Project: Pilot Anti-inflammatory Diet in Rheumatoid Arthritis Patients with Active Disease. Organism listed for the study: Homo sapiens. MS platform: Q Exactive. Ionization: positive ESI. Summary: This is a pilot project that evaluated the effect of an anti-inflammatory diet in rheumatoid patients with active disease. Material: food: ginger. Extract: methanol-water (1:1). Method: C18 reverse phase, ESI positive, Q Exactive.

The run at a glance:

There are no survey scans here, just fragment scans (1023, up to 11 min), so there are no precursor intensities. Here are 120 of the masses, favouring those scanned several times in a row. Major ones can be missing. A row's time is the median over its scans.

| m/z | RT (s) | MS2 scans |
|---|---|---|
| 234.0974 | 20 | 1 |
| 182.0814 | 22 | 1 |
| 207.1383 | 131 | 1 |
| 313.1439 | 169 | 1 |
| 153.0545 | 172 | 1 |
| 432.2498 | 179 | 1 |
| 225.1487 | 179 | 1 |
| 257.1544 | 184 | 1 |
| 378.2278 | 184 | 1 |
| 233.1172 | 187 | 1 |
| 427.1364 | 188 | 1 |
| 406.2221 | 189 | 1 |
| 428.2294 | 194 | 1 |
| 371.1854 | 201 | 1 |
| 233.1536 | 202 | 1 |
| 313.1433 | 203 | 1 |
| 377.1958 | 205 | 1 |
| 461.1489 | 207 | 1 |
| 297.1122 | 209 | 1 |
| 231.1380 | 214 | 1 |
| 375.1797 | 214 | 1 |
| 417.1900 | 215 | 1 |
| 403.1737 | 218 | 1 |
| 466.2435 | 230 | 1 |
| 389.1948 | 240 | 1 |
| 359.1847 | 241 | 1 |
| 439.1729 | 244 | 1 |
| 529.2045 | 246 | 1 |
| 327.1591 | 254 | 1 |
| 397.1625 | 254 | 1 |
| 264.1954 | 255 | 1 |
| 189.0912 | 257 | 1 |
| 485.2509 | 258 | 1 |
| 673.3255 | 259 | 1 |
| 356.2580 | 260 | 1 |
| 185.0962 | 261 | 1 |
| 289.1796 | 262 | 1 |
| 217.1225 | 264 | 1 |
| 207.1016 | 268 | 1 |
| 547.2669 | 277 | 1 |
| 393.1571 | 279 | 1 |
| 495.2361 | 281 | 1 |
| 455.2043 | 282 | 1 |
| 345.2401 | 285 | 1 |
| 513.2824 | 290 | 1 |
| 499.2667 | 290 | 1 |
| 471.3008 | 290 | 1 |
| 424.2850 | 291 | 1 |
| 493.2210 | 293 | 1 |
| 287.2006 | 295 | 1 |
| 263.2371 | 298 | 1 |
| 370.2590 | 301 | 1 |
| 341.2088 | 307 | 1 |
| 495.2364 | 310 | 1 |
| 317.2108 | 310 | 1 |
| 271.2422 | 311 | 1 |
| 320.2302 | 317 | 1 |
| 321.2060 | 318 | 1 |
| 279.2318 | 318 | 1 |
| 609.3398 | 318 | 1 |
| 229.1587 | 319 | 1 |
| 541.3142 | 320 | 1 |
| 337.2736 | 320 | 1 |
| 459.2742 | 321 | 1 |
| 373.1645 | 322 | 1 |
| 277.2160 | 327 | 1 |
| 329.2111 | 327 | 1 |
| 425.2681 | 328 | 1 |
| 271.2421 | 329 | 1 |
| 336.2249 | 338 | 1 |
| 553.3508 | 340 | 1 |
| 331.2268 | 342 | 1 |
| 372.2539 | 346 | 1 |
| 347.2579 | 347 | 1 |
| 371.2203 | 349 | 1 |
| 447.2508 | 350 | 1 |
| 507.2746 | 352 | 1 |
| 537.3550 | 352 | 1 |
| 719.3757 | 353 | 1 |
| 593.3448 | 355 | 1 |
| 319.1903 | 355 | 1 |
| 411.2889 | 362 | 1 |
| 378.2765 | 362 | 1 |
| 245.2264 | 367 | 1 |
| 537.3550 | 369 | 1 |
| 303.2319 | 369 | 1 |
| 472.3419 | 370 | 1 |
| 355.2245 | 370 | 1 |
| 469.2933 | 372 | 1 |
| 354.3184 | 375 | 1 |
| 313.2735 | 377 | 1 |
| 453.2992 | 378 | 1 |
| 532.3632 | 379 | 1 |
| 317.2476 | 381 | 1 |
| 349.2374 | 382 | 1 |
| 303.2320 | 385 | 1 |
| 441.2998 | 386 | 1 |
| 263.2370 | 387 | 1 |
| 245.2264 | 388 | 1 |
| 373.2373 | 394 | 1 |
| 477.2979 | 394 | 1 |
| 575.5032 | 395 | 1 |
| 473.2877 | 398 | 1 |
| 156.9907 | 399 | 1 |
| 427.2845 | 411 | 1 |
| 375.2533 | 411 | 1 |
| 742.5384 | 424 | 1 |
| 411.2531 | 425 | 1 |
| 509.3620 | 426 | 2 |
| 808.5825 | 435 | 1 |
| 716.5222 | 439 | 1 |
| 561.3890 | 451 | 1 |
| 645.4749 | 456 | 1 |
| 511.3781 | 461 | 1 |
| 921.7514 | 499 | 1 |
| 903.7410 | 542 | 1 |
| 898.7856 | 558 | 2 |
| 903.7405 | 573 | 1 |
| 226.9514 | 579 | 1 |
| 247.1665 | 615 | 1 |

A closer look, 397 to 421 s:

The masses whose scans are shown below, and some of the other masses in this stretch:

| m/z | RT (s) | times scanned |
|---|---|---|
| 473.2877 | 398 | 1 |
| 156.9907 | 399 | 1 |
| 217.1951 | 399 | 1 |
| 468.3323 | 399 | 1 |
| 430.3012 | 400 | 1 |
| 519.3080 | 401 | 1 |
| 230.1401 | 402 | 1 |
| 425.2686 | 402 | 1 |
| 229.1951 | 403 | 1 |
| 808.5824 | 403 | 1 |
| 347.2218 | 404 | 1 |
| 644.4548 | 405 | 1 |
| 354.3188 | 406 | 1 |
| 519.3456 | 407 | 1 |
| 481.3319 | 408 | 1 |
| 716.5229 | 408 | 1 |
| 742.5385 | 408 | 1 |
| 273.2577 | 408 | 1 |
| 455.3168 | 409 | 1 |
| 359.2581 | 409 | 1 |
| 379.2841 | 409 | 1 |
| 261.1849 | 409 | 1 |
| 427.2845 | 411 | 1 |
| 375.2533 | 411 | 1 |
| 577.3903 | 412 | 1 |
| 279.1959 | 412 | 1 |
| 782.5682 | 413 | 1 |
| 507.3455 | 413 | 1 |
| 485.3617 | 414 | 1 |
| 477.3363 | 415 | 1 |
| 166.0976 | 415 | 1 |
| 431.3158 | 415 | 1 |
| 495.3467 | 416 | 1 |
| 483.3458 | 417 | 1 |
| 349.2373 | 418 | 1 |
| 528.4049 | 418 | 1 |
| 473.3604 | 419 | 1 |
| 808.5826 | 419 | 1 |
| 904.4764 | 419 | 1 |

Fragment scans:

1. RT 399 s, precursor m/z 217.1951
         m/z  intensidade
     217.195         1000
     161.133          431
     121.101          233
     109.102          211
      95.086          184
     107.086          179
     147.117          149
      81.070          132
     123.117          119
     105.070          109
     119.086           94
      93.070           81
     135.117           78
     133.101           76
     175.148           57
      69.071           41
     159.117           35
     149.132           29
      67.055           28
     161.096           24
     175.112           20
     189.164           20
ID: Composition C16H25+; not identified further.
Annotated peaks: 217.195: C16H25+ precursor; 189.164: C14H21+; 175.148: C13H19+; 161.133: C12H17+; 159.117: C12H15+; 149.132: C11H17+; 147.117: C11H15+; 135.117: C10H15+; 133.101: C10H13+; 123.117: C9H15+; 121.101: C9H13+; 119.086: C9H11+; 109.102: C8H13+; 107.086: C8H11+; 105.070: C8H9+; 95.086: C7H11+; 93.070: C7H9+; 81.070: C6H9+; 69.071: C5H9+; 67.055: C5H7+

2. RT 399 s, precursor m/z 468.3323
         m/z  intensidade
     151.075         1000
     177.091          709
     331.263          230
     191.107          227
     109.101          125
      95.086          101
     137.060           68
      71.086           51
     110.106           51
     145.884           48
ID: Best ion formula, uncertain: C26H46NO6+.
Ranked candidates for C26H42O6 [M+NH4]+: 25% methyl diacetoxy-10-gingerdiol, CCCCCCCCCC(CC(CCc1ccc(OC)c(OC)c1)OC(C)=O)OC(C)=O; 75% none of these
Annotated peaks: 331.263: C22H35O2+; 191.107: C12H15O2+; 177.091: C11H13O2+; 151.075: C9H11O2+; 109.101: C8H13+; 95.086: C7H11+; 71.086: C5H11+

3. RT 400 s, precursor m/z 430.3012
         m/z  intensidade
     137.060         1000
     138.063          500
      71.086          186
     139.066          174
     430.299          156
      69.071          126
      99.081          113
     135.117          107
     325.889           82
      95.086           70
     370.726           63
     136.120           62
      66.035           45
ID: By mass alone: 135.117 C10H15+, 99.081 C6H11O+, 95.086 C7H11+, 69.071 C5H9+.

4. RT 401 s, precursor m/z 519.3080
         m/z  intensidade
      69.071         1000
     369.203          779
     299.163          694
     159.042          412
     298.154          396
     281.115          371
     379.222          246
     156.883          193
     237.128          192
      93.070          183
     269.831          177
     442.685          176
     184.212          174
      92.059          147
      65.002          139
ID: Ranked ion formulas (unconfirmed): C26H48O8P+, score 0.59; C31H44NaO5+, score 0.14. Top candidate: [M+H]+ of C26H47O8P. Assuming C26H48O8P+: fragment formulas: 369.203 C16H34O7P+, 299.163 C12H28O6P+, 281.115 C11H22O6P+, 237.128 C17H17O+, 159.042 C3H12O5P+, 93.070 C7H9+, 69.071 C5H9+, 65.002 C4HO+.

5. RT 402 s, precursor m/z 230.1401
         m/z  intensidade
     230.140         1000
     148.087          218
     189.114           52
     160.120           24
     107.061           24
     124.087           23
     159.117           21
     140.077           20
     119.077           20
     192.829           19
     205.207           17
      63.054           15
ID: Best ion formula, uncertain: C12H16N5+.
Ranked candidates for C12H15N5 [M+H]+: 53% Cc1cc(Nc2cc(C)nc(C)n2)nc(C)n1; 47% none of these
Annotated peaks: 230.140: C12H16N5+ precursor; 189.114: C10H13N4+; 148.087: C8H10N3+; 124.087: C6H10N3+; 107.061: C6H7N2+

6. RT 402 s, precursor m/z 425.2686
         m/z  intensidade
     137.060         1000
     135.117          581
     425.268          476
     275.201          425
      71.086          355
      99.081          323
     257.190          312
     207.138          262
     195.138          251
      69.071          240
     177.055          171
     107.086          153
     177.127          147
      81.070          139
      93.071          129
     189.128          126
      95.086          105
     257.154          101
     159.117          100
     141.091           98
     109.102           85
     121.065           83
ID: Ion C27H37O4+, likely [M+H]+ of C27H36O4; structure open.
Annotated peaks: 425.268: C27H37O4+ precursor; 275.201: C18H27O2+; 257.190: C18H25O+; 257.154: C17H21O2+; 207.138: C13H19O2+; 195.138: C12H19O2+; 189.128: C13H17O+; 177.127: C12H17O+; 177.055: C10H9O3+; 159.117: C12H15+; 141.091: C8H13O2+; 135.117: C10H15+; 121.065: C8H9O+; 109.102: C8H13+; 107.086: C8H11+; 99.081: C6H11O+; 95.086: C7H11+; 93.071: C7H9+; 81.070: C6H9+; 71.086: C5H11+; 69.071: C5H9+

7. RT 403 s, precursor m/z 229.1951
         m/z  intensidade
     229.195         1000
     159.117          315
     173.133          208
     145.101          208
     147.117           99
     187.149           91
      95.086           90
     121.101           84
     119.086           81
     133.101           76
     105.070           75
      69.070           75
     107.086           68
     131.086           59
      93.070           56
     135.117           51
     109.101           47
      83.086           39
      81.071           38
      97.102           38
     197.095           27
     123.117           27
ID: Composition C17H25+; not identified further.
Annotated peaks: 229.195: C17H25+ precursor; 187.149: C14H19+; 173.133: C13H17+; 159.117: C12H15+; 147.117: C11H15+; 145.101: C11H13+; 135.117: C10H15+; 133.101: C10H13+; 131.086: C10H11+; 123.117: C9H15+; 121.101: C9H13+; 119.086: C9H11+; 109.101: C8H13+; 107.086: C8H11+; 105.070: C8H9+; 97.102: C7H13+; 95.086: C7H11+; 93.070: C7H9+; 83.086: C6H11+; 81.071: C6H9+; 69.070: C5H9+

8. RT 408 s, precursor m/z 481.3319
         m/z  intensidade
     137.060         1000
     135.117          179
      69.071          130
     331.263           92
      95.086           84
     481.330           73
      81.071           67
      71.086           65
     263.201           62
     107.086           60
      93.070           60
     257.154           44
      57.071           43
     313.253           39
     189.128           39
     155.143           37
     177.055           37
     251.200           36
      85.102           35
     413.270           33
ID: Ranked ion formulas (unconfirmed): C31H45O4+, score 0.70. Top candidate: [M+H]+ of C31H44O4. Assuming C31H45O4+: peaks explained: 331.263 C22H35O2+, 263.201 C17H27O2+, 257.154 C17H21O2+, 135.117 C10H15+, 107.086 C8H11+, 95.086 C7H11+, 93.070 C7H9+, 81.071 C6H9+, 71.086 C5H11+, 69.071 C5H9+, 57.071 C4H9+.

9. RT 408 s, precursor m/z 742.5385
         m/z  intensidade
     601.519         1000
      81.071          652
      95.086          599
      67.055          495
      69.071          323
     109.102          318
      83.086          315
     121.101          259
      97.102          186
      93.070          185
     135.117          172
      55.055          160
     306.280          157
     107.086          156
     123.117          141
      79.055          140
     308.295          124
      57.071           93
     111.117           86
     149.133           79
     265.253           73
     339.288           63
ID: Fragments are those of a phosphatidylethanolamine. Mass fits PE 36:3, C41H76NO8P, as [M+H]+.
Annotated peaks: 601.519: C39H69O4+; 308.295: C20H38NO+; 306.280: C20H36NO+; 265.253: C18H33O+; 149.133: C11H17+; 135.117: C10H15+; 123.117: C9H15+; 121.101: C9H13+; 111.117: C8H15+; 109.102: C8H13+; 107.086: C8H11+; 97.102: C7H13+; 95.086: C7H11+; 93.070: C7H9+; 83.086: C6H11+; 81.071: C6H9+; 79.055: C6H7+; 69.071: C5H9+; 67.055: C5H7+; 57.071: C4H9+; 55.055: C4H7+

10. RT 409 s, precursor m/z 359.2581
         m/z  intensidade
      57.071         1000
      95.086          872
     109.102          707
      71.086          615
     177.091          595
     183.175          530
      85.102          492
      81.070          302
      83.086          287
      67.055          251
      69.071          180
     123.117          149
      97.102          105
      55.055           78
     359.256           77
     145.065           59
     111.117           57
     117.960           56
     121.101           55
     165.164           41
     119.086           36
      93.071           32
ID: Composition C23H35O3+; not identified further.
Annotated peaks: 359.256: C23H35O3+ precursor; 183.175: C12H23O+; 177.091: C11H13O2+; 165.164: C12H21+; 145.065: C10H9O+; 123.117: C9H15+; 121.101: C9H13+; 111.117: C8H15+; 109.102: C8H13+; 97.102: C7H13+; 95.086: C7H11+; 85.102: C6H13+; 83.086: C6H11+; 81.070: C6H9+; 71.086: C5H11+; 69.071: C5H9+; 67.055: C5H7+; 57.071: C4H9+; 55.055: C4H7+

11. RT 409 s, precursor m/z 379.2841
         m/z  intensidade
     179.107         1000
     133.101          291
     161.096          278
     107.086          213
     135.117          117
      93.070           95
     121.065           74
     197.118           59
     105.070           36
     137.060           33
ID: Best ion formula, uncertain: C23H39O4+.
Annotated peaks: 197.118: C11H17O3+; 179.107: C11H15O2+; 161.096: C11H13O+; 135.117: C10H15+; 133.101: C10H13+; 121.065: C8H9O+; 107.086: C8H11+; 93.070: C7H9+

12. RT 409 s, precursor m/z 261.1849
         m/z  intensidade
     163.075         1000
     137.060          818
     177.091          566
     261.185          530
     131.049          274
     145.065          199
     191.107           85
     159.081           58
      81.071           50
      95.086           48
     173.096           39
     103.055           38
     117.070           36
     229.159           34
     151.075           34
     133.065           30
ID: Tentatively Paradol, CCCCCCCC(=O)CCc1ccc(O)c(OC)c1 or a related isomer (C17H26O3, [M+H-H2O]+). Class: Phenols.
Ranked candidates for C17H26O3 [M+H-H2O]+: 38% Paradol, CCCCCCCC(=O)CCc1ccc(O)c(OC)c1; 62% none of these
Annotated peaks: 261.185: C17H25O2+ precursor; 191.107: C12H15O2+; 177.091: C11H13O2+; 163.075: C10H11O2+; 159.081: C11H11O+; 145.065: C10H9O+; 131.049: C9H7O+; 95.086: C7H11+; 81.071: C6H9+

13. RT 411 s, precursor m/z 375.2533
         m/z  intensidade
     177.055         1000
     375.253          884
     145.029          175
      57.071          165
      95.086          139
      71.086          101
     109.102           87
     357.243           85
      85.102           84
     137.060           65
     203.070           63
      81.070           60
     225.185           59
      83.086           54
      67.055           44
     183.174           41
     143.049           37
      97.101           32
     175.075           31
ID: Composition C23H35O4+; not identified further.
Annotated peaks: 375.253: C23H35O4+ precursor; 357.243: C23H33O3+; 225.185: C14H25O2+; 203.070: C12H11O3+; 183.174: C12H23O+; 177.055: C10H9O3+; 145.029: C9H5O2+; 109.102: C8H13+; 95.086: C7H11+; 85.102: C6H13+; 83.086: C6H11+; 81.070: C6H9+; 71.086: C5H11+; 67.055: C5H7+; 57.071: C4H9+

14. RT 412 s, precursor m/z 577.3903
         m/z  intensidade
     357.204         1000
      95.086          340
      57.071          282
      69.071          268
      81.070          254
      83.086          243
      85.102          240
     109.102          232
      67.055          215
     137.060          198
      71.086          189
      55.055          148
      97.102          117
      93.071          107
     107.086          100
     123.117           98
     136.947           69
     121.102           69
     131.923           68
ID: By mass alone: 123.117 C9H15+, 121.102 C9H13+, 109.102 C8H13+, 107.086 C8H11+, 97.102 C7H13+, 95.086 C7H11+, 83.086 C6H11+, 81.070 C6H9+, 71.086 C5H11+.

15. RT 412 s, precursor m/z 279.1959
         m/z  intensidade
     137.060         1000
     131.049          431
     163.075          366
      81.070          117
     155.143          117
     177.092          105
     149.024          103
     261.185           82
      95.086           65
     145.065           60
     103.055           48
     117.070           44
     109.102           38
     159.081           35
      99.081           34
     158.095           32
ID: Composition C17H27O3+; not identified further. Class: Phenols.
Annotated peaks: 261.185: C17H25O2+; 177.092: C11H13O2+; 163.075: C10H11O2+; 155.143: C10H19O+; 145.065: C10H9O+; 131.049: C9H7O+; 117.070: C9H9+; 103.055: C8H7+; 95.086: C7H11+; 81.070: C6H9+

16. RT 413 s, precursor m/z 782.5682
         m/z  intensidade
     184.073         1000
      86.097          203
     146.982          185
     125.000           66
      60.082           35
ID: Composition C42H82NNaO8P+; not identified further.
Annotated peaks: 146.982: C2H5NaO4P+; 86.097: C5H12N+

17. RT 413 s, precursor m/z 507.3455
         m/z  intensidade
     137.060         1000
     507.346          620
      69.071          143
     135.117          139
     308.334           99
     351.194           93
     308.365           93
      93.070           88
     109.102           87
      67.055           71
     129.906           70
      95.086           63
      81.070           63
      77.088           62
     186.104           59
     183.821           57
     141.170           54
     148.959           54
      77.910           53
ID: By mass alone: 135.117 C10H15+, 109.102 C8H13+, 95.086 C7H11+, 93.070 C7H9+, 81.070 C6H9+, 69.071 C5H9+, 67.055 C5H7+. Ranked ion formulas (unconfirmed): C26H52O7P+, score 0.32; C33H47O4+, score 0.13.

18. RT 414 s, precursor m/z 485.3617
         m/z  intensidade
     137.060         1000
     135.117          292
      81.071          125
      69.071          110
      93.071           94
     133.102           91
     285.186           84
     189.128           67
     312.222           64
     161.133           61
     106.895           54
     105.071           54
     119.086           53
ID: Ranked ion formulas (unconfirmed): C31H49O4+, score 0.59. Top candidate: [M+H]+ of C31H48O4. Assuming C31H49O4+: assigned product ions: 285.186 C19H25O2+, 189.128 C13H17O+, 161.133 C12H17+, 135.117 C10H15+, 133.102 C10H13+, 119.086 C9H11+, 105.071 C8H9+, 93.071 C7H9+, 81.071 C6H9+, 69.071 C5H9+.

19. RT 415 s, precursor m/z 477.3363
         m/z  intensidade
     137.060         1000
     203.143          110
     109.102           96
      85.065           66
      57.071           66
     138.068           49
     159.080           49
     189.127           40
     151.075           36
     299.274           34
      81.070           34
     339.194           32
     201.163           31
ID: Best ion formula, uncertain: C32H45O3+.
Annotated peaks: 203.143: C14H19O+; 189.127: C13H17O+; 159.080: C11H11O+; 109.102: C8H13+; 85.065: C5H9O+; 57.071: C4H9+

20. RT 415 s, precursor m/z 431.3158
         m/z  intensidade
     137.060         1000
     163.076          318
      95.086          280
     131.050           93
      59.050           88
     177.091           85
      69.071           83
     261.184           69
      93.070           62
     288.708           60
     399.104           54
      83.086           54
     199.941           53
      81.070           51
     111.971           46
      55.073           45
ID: Best ion formula, uncertain: C27H43O4+.
Ranked candidates for C27H42O4 [M+H]+: 49% CCCCCC1CC(CCc2ccc(O)c(OC)c2)OC(C=C(C)CCC=C(C)C)O1; 51% none of these
Annotated peaks: 261.184: C17H25O2+; 177.091: C11H13O2+; 163.076: C10H11O2+; 131.050: C9H7O+; 95.086: C7H11+; 93.070: C7H9+; 83.086: C6H11+; 81.070: C6H9+; 69.071: C5H9+; 59.050: C3H7O+

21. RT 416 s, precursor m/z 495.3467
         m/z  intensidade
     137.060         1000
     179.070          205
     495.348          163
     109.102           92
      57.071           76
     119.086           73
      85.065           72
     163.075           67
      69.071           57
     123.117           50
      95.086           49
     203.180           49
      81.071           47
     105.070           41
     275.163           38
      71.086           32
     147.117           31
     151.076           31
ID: Composition C32H47O4+; not identified further.
Annotated peaks: 495.348: C32H47O4+ precursor; 203.180: C15H23+; 179.070: C10H11O3+; 163.075: C10H11O2+; 123.117: C9H15+; 119.086: C9H11+; 109.102: C8H13+; 105.070: C8H9+; 95.086: C7H11+; 85.065: C5H9O+; 81.071: C6H9+; 69.071: C5H9+; 57.071: C4H9+

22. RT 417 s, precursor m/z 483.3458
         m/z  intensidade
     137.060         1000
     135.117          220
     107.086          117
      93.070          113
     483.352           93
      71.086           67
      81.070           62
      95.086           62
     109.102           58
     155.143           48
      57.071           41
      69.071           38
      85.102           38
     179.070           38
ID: Best ion formula, uncertain: C29H48NaO4+. The call may need more than this one scan.
Annotated peaks: 155.143: C10H19O+; 135.117: C10H15+; 109.102: C8H13+; 107.086: C8H11+; 95.086: C7H11+; 93.070: C7H9+; 81.070: C6H9+; 71.086: C5H11+; 57.071: C4H9+

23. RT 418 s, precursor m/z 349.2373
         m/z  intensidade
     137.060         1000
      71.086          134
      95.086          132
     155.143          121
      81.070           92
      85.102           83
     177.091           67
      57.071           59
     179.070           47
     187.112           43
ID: Tentatively [10]-Gingerdione, CCCCCCCCCC(=O)CC(=O)CCc1ccc(O)c(OC)c1 or a related isomer (C21H32O4, [M+H]+). Class: Phenols.
Ranked candidates for C21H32O4 [M+H]+: 19% [10]-Gingerdione, CCCCCCCCCC(=O)CC(=O)CCc1ccc(O)c(OC)c1; 81% none of these
Annotated peaks: 187.112: C13H15O+; 179.070: C10H11O3+; 177.091: C11H13O2+; 155.143: C10H19O+; 95.086: C7H11+; 85.102: C6H13+; 81.070: C6H9+; 71.086: C5H11+; 57.071: C4H9+

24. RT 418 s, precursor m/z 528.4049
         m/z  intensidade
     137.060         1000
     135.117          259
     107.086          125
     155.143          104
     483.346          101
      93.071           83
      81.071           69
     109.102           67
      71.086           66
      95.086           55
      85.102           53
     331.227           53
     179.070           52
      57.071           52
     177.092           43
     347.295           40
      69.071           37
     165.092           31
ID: Composition C33H54NO4+; not identified further.
Annotated peaks: 483.346: C31H47O4+; 347.295: C23H39O2+; 331.227: C21H31O3+; 179.070: C10H11O3+; 177.092: C11H13O2+; 155.143: C10H19O+; 135.117: C10H15+; 109.102: C8H13+; 107.086: C8H11+; 95.086: C7H11+; 93.071: C7H9+; 85.102: C6H13+; 81.071: C6H9+; 71.086: C5H11+; 57.071: C4H9+

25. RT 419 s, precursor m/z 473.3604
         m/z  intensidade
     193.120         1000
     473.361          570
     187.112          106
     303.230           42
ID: Best ion formula, uncertain: C28H50NaO4+.
Annotated peaks: 473.361: C28H50NaO4+ precursor; 303.230: C18H32NaO2+; 193.120: C10H18NaO2+; 187.112: C13H15O+

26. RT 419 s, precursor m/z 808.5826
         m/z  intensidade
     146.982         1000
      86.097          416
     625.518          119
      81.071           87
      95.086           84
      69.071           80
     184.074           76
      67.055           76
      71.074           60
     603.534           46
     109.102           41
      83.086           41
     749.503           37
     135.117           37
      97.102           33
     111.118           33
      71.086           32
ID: Ion C44H84NNaO8P+, likely [M+Na]+ of C44H84NO8P; structure open. Class: Glycerophospholipids.
Annotated peaks: 603.534: C37H72NaO4+; 146.982: C2H5NaO4P+; 109.102: C8H13+; 95.086: C7H11+; 86.097: C5H12N+; 83.086: C6H11+; 81.071: C6H9+; 69.071: C5H9+; 67.055: C5H7+

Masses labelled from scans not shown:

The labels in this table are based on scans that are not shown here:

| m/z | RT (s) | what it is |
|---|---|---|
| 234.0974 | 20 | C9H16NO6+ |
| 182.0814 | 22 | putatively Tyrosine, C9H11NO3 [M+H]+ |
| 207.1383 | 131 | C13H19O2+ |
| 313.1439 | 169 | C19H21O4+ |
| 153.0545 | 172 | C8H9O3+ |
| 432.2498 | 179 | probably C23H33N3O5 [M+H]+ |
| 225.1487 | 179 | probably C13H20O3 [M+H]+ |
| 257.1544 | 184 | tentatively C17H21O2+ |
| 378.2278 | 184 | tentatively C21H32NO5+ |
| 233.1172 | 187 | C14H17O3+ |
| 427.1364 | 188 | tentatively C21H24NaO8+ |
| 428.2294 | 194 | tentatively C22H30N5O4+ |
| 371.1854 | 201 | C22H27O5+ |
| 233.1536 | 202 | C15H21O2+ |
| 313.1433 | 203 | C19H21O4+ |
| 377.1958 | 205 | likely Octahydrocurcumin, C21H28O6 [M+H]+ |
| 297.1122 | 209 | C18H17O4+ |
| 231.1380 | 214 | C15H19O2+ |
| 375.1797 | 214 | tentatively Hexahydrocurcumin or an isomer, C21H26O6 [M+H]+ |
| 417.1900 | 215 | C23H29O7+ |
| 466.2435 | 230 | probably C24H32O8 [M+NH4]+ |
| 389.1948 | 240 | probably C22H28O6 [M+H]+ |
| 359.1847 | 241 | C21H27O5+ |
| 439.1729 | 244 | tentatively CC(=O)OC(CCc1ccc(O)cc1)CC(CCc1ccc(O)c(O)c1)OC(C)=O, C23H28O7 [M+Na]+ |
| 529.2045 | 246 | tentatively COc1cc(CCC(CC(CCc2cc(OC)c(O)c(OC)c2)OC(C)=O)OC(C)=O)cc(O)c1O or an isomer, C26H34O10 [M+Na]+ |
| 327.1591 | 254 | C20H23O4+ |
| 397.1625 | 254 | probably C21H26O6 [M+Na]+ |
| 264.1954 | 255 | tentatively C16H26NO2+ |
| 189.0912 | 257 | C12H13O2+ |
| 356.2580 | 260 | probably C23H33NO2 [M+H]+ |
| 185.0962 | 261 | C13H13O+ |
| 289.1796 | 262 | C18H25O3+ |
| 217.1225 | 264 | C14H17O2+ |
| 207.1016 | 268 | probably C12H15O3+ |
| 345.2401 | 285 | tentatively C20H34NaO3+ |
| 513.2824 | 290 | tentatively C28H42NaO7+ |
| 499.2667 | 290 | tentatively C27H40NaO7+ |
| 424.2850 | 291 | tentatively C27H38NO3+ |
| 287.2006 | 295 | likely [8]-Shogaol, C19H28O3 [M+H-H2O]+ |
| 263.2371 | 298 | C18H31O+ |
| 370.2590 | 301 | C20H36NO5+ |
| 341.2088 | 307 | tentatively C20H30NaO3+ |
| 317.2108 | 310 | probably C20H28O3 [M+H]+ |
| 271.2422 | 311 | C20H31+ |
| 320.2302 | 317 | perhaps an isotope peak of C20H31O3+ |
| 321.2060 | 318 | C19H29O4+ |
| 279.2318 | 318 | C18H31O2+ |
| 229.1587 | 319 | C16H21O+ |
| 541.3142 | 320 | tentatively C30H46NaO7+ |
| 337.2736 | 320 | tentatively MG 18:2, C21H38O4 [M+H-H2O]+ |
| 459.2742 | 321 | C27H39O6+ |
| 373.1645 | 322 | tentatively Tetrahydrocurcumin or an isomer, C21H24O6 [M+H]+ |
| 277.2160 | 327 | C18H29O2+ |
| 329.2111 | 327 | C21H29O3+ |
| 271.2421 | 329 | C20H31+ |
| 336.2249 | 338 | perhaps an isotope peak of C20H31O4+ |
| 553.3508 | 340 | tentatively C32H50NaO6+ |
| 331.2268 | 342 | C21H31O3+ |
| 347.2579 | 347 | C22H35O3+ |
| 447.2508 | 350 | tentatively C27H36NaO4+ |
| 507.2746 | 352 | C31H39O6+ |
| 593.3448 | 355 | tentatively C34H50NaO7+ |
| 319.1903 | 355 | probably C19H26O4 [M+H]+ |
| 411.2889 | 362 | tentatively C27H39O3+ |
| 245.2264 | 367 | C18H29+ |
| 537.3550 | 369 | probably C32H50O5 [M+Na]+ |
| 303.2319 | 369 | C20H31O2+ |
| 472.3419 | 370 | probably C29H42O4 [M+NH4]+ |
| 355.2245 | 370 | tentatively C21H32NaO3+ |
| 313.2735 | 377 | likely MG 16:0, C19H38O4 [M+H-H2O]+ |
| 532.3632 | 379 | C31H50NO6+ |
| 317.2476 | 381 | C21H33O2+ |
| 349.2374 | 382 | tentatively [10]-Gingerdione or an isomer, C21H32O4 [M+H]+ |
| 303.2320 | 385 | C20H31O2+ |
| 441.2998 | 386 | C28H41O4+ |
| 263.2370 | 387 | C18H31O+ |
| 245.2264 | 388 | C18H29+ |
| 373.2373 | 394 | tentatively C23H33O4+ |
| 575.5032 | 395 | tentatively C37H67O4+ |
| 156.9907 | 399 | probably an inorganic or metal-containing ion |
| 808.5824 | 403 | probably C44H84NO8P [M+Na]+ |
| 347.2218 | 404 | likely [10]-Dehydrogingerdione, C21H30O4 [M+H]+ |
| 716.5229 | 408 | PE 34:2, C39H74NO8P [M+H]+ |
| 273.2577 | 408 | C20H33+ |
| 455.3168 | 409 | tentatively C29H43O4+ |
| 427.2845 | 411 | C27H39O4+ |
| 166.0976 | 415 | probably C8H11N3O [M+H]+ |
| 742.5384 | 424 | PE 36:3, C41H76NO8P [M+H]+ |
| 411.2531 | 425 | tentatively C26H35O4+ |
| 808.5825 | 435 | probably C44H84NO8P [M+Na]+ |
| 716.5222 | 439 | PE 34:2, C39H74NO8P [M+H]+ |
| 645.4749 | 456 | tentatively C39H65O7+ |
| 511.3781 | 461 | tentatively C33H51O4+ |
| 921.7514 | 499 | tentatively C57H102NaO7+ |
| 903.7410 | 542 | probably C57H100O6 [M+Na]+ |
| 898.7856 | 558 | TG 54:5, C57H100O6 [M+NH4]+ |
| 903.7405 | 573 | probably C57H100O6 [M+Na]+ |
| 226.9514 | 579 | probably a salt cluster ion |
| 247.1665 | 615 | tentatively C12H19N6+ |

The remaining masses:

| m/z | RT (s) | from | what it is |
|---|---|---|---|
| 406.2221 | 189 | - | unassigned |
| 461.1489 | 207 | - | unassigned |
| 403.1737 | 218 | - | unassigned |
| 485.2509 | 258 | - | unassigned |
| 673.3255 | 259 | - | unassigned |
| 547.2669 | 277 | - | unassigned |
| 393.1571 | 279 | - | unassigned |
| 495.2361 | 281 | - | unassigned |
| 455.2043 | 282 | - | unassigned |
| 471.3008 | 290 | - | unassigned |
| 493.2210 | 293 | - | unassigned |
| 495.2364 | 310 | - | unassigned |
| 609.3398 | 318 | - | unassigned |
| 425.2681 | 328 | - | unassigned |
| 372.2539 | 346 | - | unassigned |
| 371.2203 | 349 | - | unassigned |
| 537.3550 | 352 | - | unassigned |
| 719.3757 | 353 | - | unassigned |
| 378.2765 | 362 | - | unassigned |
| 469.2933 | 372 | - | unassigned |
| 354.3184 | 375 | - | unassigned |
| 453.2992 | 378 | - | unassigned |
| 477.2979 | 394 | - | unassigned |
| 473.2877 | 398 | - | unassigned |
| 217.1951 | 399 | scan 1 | C16H25+ |
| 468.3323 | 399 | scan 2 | tentatively C26H46NO6+ |
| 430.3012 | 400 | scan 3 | unassigned |
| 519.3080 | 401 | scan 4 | unassigned |
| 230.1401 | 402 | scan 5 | tentatively C12H16N5+ |
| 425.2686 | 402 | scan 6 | probably C27H36O4 [M+H]+ |
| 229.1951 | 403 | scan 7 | C17H25+ |
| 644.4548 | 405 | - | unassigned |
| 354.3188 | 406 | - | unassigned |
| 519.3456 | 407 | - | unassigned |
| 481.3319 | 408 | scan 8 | unassigned |
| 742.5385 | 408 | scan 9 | PE 36:3, C41H76NO8P [M+H]+ |
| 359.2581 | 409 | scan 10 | C23H35O3+ |
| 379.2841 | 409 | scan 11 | tentatively C23H39O4+ |
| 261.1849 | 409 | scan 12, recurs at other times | tentatively Paradol or an isomer, C17H26O3 [M+H-H2O]+ (perhaps background, or a peak's tail) |
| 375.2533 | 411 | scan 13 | C23H35O4+ |
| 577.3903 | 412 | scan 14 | unassigned |
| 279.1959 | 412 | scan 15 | C17H27O3+ |
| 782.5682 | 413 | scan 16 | C42H82NNaO8P+ |
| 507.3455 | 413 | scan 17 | unassigned |
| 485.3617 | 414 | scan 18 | unassigned |
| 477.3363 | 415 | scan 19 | tentatively C32H45O3+ |
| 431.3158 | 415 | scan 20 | tentatively C27H43O4+ |
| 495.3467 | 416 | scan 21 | C32H47O4+ |
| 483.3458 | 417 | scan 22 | tentatively C29H48NaO4+ |
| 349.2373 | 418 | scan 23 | tentatively [10]-Gingerdione or an isomer, C21H32O4 [M+H]+ |
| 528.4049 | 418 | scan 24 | C33H54NO4+ |
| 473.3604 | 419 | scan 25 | tentatively C28H50NaO4+ |
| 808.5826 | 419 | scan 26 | probably C44H84NO8P [M+Na]+ |
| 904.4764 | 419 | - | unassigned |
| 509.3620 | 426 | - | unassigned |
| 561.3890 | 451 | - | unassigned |